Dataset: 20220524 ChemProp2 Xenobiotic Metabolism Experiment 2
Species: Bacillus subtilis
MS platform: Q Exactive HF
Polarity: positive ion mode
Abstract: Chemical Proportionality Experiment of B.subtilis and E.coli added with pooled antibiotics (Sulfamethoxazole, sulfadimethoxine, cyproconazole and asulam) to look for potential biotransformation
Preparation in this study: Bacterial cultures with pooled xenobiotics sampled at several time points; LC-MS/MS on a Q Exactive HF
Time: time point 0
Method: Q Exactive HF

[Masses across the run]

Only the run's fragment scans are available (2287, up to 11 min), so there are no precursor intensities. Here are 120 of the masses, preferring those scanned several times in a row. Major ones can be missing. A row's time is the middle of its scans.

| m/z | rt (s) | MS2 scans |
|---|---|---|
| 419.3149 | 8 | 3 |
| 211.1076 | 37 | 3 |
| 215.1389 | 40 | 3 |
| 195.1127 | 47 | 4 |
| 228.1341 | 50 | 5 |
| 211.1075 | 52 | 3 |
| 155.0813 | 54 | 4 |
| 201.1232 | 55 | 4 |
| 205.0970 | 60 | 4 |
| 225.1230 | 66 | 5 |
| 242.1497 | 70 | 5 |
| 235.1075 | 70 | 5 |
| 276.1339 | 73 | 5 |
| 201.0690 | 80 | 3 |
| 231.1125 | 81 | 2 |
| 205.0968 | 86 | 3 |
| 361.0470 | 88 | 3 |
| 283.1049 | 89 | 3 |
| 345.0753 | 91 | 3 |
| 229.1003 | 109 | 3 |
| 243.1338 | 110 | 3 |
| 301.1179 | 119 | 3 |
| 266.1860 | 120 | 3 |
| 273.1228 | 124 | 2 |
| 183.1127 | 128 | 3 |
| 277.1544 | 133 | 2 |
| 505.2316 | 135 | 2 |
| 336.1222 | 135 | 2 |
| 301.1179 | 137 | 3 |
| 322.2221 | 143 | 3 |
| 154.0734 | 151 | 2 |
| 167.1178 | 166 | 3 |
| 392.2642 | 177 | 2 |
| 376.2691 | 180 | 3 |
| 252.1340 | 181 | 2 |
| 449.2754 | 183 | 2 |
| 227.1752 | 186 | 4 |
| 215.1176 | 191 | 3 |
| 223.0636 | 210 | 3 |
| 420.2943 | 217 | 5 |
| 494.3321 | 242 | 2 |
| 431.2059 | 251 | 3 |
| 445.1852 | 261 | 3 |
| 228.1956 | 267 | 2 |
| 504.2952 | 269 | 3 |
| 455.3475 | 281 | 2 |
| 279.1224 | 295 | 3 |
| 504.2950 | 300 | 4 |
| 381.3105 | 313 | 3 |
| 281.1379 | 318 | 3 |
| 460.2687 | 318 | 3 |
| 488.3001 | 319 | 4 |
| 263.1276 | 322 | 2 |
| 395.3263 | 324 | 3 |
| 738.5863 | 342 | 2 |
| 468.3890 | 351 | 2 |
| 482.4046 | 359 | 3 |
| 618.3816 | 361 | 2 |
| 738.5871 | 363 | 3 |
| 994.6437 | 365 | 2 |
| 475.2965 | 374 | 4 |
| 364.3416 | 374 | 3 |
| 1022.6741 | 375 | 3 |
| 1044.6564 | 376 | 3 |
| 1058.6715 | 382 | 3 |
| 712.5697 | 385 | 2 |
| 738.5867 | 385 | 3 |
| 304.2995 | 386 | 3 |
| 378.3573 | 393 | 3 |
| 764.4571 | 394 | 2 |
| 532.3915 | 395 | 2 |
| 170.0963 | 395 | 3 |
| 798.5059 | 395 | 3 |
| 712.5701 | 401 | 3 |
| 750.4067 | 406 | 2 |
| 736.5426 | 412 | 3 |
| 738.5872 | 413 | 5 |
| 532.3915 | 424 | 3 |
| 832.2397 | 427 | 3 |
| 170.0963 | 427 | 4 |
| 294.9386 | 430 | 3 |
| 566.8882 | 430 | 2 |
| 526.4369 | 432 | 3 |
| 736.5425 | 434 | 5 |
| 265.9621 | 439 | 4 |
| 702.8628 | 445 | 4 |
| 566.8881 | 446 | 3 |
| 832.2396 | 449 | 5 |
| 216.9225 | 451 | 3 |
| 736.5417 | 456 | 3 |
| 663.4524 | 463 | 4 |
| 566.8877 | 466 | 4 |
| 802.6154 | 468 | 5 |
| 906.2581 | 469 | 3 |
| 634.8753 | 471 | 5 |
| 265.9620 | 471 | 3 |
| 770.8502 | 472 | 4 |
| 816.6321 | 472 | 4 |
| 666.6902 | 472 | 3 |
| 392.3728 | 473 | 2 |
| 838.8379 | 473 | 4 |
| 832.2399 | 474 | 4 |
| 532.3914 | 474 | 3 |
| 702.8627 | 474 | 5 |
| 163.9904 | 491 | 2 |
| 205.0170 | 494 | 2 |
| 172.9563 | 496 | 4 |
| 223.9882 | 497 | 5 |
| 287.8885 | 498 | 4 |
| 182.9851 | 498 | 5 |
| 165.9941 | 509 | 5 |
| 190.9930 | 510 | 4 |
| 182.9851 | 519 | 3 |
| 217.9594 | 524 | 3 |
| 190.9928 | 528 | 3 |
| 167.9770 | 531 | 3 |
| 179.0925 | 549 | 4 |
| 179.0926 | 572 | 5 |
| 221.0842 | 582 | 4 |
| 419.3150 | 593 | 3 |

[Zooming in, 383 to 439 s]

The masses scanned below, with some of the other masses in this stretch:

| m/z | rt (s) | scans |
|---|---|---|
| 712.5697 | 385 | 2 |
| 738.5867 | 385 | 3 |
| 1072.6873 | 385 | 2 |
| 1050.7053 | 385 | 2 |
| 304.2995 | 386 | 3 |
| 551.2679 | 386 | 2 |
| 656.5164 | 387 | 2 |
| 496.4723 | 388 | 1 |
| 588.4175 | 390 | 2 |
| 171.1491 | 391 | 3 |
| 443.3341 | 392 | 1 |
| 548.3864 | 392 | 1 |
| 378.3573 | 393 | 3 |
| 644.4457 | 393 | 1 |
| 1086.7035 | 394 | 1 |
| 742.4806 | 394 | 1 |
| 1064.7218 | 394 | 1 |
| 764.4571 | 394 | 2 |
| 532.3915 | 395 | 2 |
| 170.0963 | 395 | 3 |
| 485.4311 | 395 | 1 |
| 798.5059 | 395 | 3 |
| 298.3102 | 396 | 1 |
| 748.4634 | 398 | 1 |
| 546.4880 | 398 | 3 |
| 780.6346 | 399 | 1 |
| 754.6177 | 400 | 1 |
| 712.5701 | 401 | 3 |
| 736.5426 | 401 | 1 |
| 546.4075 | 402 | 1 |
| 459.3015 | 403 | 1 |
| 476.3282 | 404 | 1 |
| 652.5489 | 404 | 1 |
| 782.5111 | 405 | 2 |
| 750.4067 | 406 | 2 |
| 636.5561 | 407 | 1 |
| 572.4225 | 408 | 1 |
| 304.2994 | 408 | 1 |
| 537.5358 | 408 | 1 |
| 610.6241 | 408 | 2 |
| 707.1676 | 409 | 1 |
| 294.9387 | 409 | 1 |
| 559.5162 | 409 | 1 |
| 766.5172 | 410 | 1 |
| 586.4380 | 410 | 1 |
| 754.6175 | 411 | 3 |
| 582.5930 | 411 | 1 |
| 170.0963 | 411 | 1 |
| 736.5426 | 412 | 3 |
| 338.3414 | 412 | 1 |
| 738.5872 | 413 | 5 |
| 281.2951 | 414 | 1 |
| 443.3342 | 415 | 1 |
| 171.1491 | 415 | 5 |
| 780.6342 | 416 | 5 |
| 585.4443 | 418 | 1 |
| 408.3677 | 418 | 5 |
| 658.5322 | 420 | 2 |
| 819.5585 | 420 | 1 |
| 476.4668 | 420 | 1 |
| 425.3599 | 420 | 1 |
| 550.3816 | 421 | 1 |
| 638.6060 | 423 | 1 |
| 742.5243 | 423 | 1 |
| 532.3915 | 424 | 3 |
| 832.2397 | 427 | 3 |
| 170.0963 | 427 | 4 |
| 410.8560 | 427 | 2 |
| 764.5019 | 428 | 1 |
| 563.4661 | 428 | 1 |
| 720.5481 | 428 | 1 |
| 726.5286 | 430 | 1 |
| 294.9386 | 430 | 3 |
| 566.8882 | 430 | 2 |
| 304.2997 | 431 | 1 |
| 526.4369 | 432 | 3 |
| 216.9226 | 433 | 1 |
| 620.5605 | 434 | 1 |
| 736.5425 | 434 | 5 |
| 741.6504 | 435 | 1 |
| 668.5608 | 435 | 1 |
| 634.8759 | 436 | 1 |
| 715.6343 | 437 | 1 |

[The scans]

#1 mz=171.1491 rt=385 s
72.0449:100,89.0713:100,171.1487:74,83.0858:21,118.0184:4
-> Likely formula C9H18N2O ([M+H]+, ion C9H19N2O+).
Structure candidates for C9H18N2O [M+H]+, most likely first: 3-Cyclohexyl-1,1-dimethylurea, CN(C)C(=O)NC1CCCCC1 (28%) | other (72%)
Fragment ions: 72.0449 C3H6NO+ | 83.0858 C6H11+ | 89.0713 C3H9N2O+ | 171.1487 precursor

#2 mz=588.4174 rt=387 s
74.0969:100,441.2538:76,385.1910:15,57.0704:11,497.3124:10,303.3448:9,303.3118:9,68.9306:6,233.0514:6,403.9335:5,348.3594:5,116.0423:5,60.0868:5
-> Low-mass fragments fit 74.0969 C4H12N+, 57.0704 C4H9+. Formula: undetermined. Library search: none.

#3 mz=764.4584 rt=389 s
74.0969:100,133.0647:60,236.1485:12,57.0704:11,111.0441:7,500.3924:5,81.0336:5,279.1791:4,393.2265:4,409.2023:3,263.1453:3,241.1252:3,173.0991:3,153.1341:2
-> Low-mass fragments fit 111.0441 C6H7O2+, 74.0969 C4H12N+. Formula: undetermined. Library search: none.

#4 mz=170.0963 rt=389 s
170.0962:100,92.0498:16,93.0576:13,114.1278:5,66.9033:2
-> Ion formula C12H12N+; adduct and structure open. Class: Benzene and substituted derivatives.
Fragment ions: 92.0498 C6H6N+ | 93.0576 C6H7N+• | 170.0962 precursor

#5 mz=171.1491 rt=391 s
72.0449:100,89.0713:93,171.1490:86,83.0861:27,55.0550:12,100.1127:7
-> Likely formula C9H18N2O ([M+H]+, ion C9H19N2O+).
Structure candidates for C9H18N2O [M+H]+, most likely first: 3-Cyclohexyl-1,1-dimethylurea, CN(C)C(=O)NC1CCCCC1 (28%) | other (72%)
Fragment ions: 55.0550 C4H7+ | 72.0449 C3H6NO+ | 83.0861 C6H11+ | 89.0713 C3H9N2O+ | 100.1127 C6H14N+ | 171.1490 precursor

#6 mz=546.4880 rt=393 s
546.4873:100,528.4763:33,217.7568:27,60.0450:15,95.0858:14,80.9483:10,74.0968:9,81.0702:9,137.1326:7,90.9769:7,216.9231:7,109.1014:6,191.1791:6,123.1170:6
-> Best ion formula, uncertain: C35H64NO3+.
Fragment ions: 60.0450 C2H6NO+ | 74.0968 C4H12N+ | 81.0702 C6H9+ | 95.0858 C7H11+ | 109.1014 C8H13+ | 123.1170 C9H15+ | 137.1326 C10H17+ | 191.1791 C14H23+ | 528.4763 C35H62NO2+ | 546.4873 precursor

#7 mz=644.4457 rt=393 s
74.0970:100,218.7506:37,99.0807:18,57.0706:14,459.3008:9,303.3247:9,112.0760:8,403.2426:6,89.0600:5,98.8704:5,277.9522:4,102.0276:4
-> Low-mass fragments fit 112.0760 C6H10NO+, 99.0807 C6H11O+, 89.0600 C4H9O2+. Formula: undetermined. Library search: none.

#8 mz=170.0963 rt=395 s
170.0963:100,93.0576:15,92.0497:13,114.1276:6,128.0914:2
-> Ion formula C12H12N+; adduct and structure open. Class: Benzene and substituted derivatives.
Fragment ions: 92.0497 C6H6N+ | 93.0576 C6H7N+• | 170.0963 precursor

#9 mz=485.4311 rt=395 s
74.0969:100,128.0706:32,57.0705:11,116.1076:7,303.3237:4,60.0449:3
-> Ion formula C28H57N2O4+; adduct and structure open. This ion alone may not settle the call.
Fragment ions: 57.0705 C4H9+ | 74.0969 C4H12N+ | 116.1076 C6H14NO+ | 128.0706 C6H10NO2+

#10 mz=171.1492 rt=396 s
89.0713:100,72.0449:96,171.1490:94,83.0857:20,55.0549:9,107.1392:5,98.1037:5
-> Likely formula C9H18N2O ([M+H]+, ion C9H19N2O+).
Structure candidates for C9H18N2O [M+H]+, most likely first: 3-Cyclohexyl-1,1-dimethylurea, CN(C)C(=O)NC1CCCCC1 (28%) | other (72%)
Fragment ions: 55.0549 C4H7+ | 72.0449 C3H6NO+ | 83.0857 C6H11+ | 89.0713 C3H9N2O+ | 171.1490 precursor

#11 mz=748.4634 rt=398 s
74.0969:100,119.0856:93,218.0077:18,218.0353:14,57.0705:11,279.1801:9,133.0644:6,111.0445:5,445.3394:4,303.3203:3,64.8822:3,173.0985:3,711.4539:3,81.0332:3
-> Low-mass fragments fit 133.0644 C9H9O+, 119.0856 C9H11+. Formula: undetermined. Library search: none.

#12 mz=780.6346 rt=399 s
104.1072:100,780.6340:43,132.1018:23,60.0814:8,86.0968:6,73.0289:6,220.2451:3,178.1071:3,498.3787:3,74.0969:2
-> Likely formula C46H86NO8 ([M]+, ion C46H86NO8+). Class: Glycerolipids.
Fragment ions: 60.0814 C3H10N+ | 73.0289 C3H5O2+ | 86.0968 C5H12N+ | 104.1072 C5H14NO+ | 132.1018 C6H14NO2+ | 780.6340 precursor

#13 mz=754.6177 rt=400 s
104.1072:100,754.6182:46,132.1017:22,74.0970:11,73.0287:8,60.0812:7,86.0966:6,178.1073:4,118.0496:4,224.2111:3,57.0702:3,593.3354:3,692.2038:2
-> Best ion formula, uncertain: C44H84NO8+.
Fragment ions: 60.0812 C3H10N+ | 73.0287 C3H5O2+ | 74.0970 C4H12N+ | 86.0966 C5H12N+ | 104.1072 C5H14NO+ | 118.0496 C4H8NO3+ | 132.1017 C6H14NO2+ | 178.1073 C7H16NO4+ | 754.6182 precursor

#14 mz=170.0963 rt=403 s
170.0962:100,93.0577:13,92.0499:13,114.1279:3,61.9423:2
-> Ion formula C12H12N+; adduct and structure open. Class: Benzene and substituted derivatives.
Fragment ions: 92.0499 C6H6N+ | 93.0577 C6H7N+• | 170.0962 precursor

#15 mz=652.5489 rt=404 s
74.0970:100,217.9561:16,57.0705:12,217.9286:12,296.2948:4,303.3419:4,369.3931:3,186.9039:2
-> Best ion formula, uncertain: C39H74NO6+. This scan alone may not settle the call.
Fragment ions: 57.0705 C4H9+ | 296.2948 C19H38NO+

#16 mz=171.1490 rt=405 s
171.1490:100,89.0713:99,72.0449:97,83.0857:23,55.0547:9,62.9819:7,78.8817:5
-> Likely formula C9H18N2O ([M+H]+, ion C9H19N2O+).
Structure candidates for C9H18N2O [M+H]+, most likely first: 3-Cyclohexyl-1,1-dimethylurea, CN(C)C(=O)NC1CCCCC1 (28%) | other (72%)
Fragment ions: 55.0547 C4H7+ | 72.0449 C3H6NO+ | 83.0857 C6H11+ | 89.0713 C3H9N2O+ | 171.1490 precursor

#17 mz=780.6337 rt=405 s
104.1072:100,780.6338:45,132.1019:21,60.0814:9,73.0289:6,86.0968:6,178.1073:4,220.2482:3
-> Likely formula C46H86NO8 ([M]+, ion C46H86NO8+). Class: Glycerolipids.
Fragment ions: 60.0814 C3H10N+ | 73.0289 C3H5O2+ | 86.0968 C5H12N+ | 104.1072 C5H14NO+ | 132.1019 C6H14NO2+ | 178.1073 C7H16NO4+ | 780.6338 precursor

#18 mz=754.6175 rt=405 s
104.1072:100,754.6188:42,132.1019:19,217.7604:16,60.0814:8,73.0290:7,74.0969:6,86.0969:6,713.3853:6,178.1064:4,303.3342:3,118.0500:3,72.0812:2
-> Best ion formula, uncertain: C44H84NO8+.
Fragment ions: 60.0814 C3H10N+ | 73.0290 C3H5O2+ | 74.0969 C4H12N+ | 86.0969 C5H12N+ | 104.1072 C5H14NO+ | 132.1019 C6H14NO2+ | 754.6188 precursor

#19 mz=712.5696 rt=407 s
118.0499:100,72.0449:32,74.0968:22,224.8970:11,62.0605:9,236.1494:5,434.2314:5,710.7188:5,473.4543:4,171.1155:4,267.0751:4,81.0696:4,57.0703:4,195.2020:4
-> Low-mass fragments fit 118.0499 C4H8NO3+, 74.0968 C4H12N+, 62.0605 C2H8NO+. Formula: undetermined. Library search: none.

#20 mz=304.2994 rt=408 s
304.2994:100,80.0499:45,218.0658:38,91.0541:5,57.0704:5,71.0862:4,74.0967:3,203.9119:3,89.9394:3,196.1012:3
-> Ion formula C21H38N+; adduct and structure open. Class: Pyridines and derivatives.
Fragment ions: 57.0704 C4H9+ | 71.0862 C5H11+ | 74.0967 C4H12N+ | 80.0499 C5H6N+ | 91.0541 C7H7+ | 304.2994 precursor

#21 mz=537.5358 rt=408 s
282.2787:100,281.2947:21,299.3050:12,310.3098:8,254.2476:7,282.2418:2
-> Tentatively N-[2-(hexadecanoylamino)ethyl]hexadecanamide, CCCCCCCCCCCCCCCC(=O)NCCNC(=O)CCCCCCCCCCCCCCC or a related isomer (C34H68N2O2, [M+H]+). Class: Fatty Acyls.
Fragment ions: 254.2476 C16H32NO+ | 281.2947 C18H37N2+ | 282.2787 C18H36NO+ | 299.3050 C18H39N2O+ | 310.3098 C20H40NO+

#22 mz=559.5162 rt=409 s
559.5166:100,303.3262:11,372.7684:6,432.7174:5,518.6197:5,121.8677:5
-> Comes out with scan 21, and the two masses fit one molecule, C34H68N2O2, as [M+H]+ there and [M+Na]+ here. The ion is then C34H68N2NaO2+.

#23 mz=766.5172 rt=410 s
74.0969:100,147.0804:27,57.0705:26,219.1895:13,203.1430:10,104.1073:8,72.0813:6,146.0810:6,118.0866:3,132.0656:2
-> Low-mass fragments fit 146.0810 C6H12NO3+, 104.1073 C5H14NO+. Formula: undetermined. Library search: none.

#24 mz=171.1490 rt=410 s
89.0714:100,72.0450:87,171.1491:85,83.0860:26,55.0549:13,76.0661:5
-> Likely formula C9H18N2O ([M+H]+, ion C9H19N2O+).
Structure candidates for C9H18N2O [M+H]+, most likely first: 3-Cyclohexyl-1,1-dimethylurea, CN(C)C(=O)NC1CCCCC1 (28%) | other (72%)
Fragment ions: 55.0549 C4H7+ | 72.0450 C3H6NO+ | 83.0860 C6H11+ | 89.0714 C3H9N2O+ | 171.1491 precursor

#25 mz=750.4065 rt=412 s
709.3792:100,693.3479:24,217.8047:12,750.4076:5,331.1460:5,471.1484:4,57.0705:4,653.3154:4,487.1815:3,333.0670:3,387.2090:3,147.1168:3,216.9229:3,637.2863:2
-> Candidate ion formulas, none certain: C39H60NO13+, score 0.14. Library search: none.

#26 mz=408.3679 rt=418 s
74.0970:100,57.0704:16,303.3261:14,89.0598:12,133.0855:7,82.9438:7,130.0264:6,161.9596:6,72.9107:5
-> Best ion formula, uncertain: C22H50NO5+. The call may need more than this one scan.
Fragment ions: 57.0704 C4H9+

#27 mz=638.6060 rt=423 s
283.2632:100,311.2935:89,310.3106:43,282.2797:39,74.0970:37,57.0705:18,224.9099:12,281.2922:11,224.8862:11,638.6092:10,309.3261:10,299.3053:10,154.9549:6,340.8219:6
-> Best ion formula, uncertain: C40H80NO4+. This scan alone may not settle the call.
Fragment ions: 57.0705 C4H9+ | 282.2797 C18H36NO+ | 283.2632 C18H35O2+ | 310.3106 C20H40NO+ | 311.2935 C20H39O2+ | 638.6092 precursor

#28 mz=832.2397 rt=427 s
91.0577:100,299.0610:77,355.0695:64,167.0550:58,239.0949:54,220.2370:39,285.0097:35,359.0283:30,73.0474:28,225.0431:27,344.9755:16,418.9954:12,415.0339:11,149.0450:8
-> Reads as siloxane background ion.

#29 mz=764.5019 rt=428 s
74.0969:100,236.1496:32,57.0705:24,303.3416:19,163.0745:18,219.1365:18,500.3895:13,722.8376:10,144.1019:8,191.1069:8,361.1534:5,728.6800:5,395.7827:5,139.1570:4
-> Low-mass fragments fit 144.1019 C7H14NO2+, 74.0969 C4H12N+. Formula: undetermined. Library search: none.

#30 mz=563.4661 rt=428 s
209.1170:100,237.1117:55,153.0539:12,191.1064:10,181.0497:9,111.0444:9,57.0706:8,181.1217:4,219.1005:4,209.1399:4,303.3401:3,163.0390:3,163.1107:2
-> Ion formula C35H63O5+; adduct and structure open.
Fragment ions: 57.0706 C4H9+ | 111.0444 C6H7O2+ | 153.0539 C8H9O3+ | 181.0497 C9H9O4+ | 181.1217 C11H17O2+ | 191.1064 C12H15O2+ | 209.1170 C12H17O3+ | 237.1117 C13H17O4+

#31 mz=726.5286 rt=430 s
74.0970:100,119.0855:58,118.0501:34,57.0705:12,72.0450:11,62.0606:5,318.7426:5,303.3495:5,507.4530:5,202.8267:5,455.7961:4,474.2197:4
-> Low-mass fragments fit 119.0855 C9H11+, 118.0501 C4H8NO3+. Formula: undetermined. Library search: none.

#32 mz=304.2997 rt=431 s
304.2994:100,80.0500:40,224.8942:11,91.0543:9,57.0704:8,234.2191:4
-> Ion formula C21H38N+; adduct and structure open. Class: Pyridines and derivatives.
Fragment ions: 57.0704 C4H9+ | 80.0500 C5H6N+ | 91.0543 C7H7+ | 304.2994 precursor

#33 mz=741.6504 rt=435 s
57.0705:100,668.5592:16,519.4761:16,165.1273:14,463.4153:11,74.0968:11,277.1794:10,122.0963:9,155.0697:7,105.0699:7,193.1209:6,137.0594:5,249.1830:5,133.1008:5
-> Low-mass fragments fit 165.1273 C11H17O+, 122.0963 C8H12N+, 105.0699 C8H9+, 74.0968 C4H12N+. Formula: undetermined. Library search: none.

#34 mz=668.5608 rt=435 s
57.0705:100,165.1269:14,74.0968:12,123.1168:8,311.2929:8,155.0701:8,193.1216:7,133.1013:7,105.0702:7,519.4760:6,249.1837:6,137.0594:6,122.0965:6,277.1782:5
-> Low-mass fragments fit 155.0701 C8H11O3+, 133.1013 C10H13+, 123.1168 C9H15+, 122.0965 C8H12N+, 105.0702 C8H9+, 74.0968 C4H12N+. Formula: undetermined. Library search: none.

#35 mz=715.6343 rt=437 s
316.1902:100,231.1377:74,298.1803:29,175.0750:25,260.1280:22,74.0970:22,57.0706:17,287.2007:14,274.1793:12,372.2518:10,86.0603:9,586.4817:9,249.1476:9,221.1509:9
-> Candidate ion formulas, none certain: C45H83N2O4+, score 0.57. If C45H83N2O4+: peaks explained: 586.4817 C37H64NO4+, 316.1902 C19H26NO3+, 298.1803 C19H24NO2+, 287.2007 C19H27O2+, 274.1793 C17H24NO2+, 260.1280 C15H18NO3+, 249.1476 C15H21O3+, 231.1377 C15H19O2+, 175.0750 C11H11O2+, 86.0603 C4H8NO+, 74.0970 C4H12N+, 57.0706 C4H9+. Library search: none.

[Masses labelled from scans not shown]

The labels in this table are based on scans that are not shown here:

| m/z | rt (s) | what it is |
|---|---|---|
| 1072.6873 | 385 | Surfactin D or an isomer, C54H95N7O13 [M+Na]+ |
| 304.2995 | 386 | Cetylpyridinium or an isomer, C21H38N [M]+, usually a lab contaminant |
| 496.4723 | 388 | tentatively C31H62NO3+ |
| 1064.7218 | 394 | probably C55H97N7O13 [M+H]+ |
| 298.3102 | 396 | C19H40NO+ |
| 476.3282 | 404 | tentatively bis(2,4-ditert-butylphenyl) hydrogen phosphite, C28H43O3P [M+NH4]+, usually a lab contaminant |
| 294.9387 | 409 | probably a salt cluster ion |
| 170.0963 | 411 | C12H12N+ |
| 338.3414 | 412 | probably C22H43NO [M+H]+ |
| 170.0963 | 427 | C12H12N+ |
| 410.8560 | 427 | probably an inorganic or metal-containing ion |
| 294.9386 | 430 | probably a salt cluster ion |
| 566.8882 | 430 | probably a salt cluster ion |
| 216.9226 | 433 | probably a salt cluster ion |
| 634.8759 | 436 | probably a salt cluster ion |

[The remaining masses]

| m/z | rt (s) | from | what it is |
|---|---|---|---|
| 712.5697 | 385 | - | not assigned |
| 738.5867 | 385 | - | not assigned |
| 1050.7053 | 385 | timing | probably [M+H]+ of the molecule that gives 1072.6873 (Surfactin D or an isomer) |
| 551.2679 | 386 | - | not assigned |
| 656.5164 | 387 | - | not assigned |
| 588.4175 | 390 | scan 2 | not assigned |
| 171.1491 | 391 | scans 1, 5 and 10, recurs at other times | probably C9H18N2O [M+H]+ (perhaps background, or a peak's tail) |
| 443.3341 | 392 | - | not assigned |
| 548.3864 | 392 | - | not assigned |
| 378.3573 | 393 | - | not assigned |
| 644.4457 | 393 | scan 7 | not assigned |
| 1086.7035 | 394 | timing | probably [M+Na]+ of the molecule that gives 1064.7218 (C55H97N7O13) |
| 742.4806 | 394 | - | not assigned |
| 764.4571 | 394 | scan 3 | not assigned |
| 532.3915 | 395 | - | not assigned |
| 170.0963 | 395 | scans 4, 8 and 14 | C12H12N+ |
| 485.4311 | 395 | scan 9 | probably C28H57N2O4+ |
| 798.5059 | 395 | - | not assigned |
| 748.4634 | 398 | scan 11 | not assigned |
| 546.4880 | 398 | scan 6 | tentatively C35H64NO3+ |
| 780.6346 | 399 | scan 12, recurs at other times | probably C46H86NO8 [M]+ (perhaps background, or a peak's tail) |
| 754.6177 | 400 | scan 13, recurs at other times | tentatively C44H84NO8+ (perhaps background, or a peak's tail) |
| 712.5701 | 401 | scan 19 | not assigned |
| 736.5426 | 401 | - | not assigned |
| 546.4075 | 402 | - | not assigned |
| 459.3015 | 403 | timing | probably [M+H]+ of the molecule that gives 476.3282 (C28H43O3P), usually a lab contaminant |
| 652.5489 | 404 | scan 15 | tentatively C39H74NO6+ |
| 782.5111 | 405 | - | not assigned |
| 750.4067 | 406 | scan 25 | not assigned |
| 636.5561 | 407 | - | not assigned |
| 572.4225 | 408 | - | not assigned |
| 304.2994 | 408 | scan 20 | C21H38N+ |
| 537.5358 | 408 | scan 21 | tentatively N-[2-(hexadecanoylamino)ethyl]hexadecanamide or an isomer, C34H68N2O2 [M+H]+, usually a lab contaminant |
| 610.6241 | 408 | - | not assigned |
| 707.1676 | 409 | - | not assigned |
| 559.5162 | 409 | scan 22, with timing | probably [M+Na]+ of the molecule that gives 537.5358 (tentatively N-[2-(hexadecanoylamino)ethyl]hexadecanamide or an isomer), usually a lab contaminant |
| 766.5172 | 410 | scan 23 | not assigned |
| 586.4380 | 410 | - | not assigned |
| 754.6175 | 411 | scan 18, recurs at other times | tentatively C44H84NO8+ (perhaps background, or a peak's tail) |
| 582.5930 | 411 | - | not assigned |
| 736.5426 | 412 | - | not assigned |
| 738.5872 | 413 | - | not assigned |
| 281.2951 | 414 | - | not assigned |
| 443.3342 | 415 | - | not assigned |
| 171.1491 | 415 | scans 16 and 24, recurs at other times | probably C9H18N2O [M+H]+ (perhaps background, or a peak's tail) |
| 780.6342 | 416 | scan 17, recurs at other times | probably C46H86NO8 [M]+ (perhaps background, or a peak's tail) |
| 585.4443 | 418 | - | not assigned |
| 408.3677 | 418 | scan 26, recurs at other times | tentatively C22H50NO5+ (perhaps background, or a peak's tail) |
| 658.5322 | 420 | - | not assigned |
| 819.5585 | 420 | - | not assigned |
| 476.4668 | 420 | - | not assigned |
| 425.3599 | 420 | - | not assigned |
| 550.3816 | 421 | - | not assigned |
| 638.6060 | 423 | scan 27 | tentatively C40H80NO4+ |
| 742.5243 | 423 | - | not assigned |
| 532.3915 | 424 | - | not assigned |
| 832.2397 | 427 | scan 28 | probably a siloxane background ion |
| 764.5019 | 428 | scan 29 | not assigned |
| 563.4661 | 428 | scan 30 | C35H63O5+ |
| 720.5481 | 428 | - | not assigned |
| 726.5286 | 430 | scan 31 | not assigned |
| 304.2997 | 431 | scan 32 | C21H38N+ |
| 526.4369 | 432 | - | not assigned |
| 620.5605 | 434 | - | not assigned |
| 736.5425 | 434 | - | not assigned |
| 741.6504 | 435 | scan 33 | not assigned |
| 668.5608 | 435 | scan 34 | not assigned |
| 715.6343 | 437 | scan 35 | not assigned |

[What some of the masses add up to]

- At 385 s, 2 masses probably come from one molecule, Surfactin D or an isomer (C54H95N7O13): 1072.6873 [M+Na]+ and 1050.7053 [M+H]+.
- At 394 s, 2 masses probably come from one molecule, C55H97N7O13: 1064.7218 [M+H]+ and 1086.7035 [M+Na]+.
- At 404 s, 2 masses probably come from one molecule, tentatively bis(2,4-ditert-butylphenyl) hydrogen phosphite (C28H43O3P), usually a lab contaminant: 476.3282 [M+NH4]+ and 459.3015 [M+H]+.
- At 408 s, 2 masses probably come from one molecule, tentatively N-[2-(hexadecanoylamino)ethyl]hexadecanamide or an isomer (C34H68N2O2), usually a lab contaminant: 537.5358 [M+H]+ and 559.5162 [M+Na]+.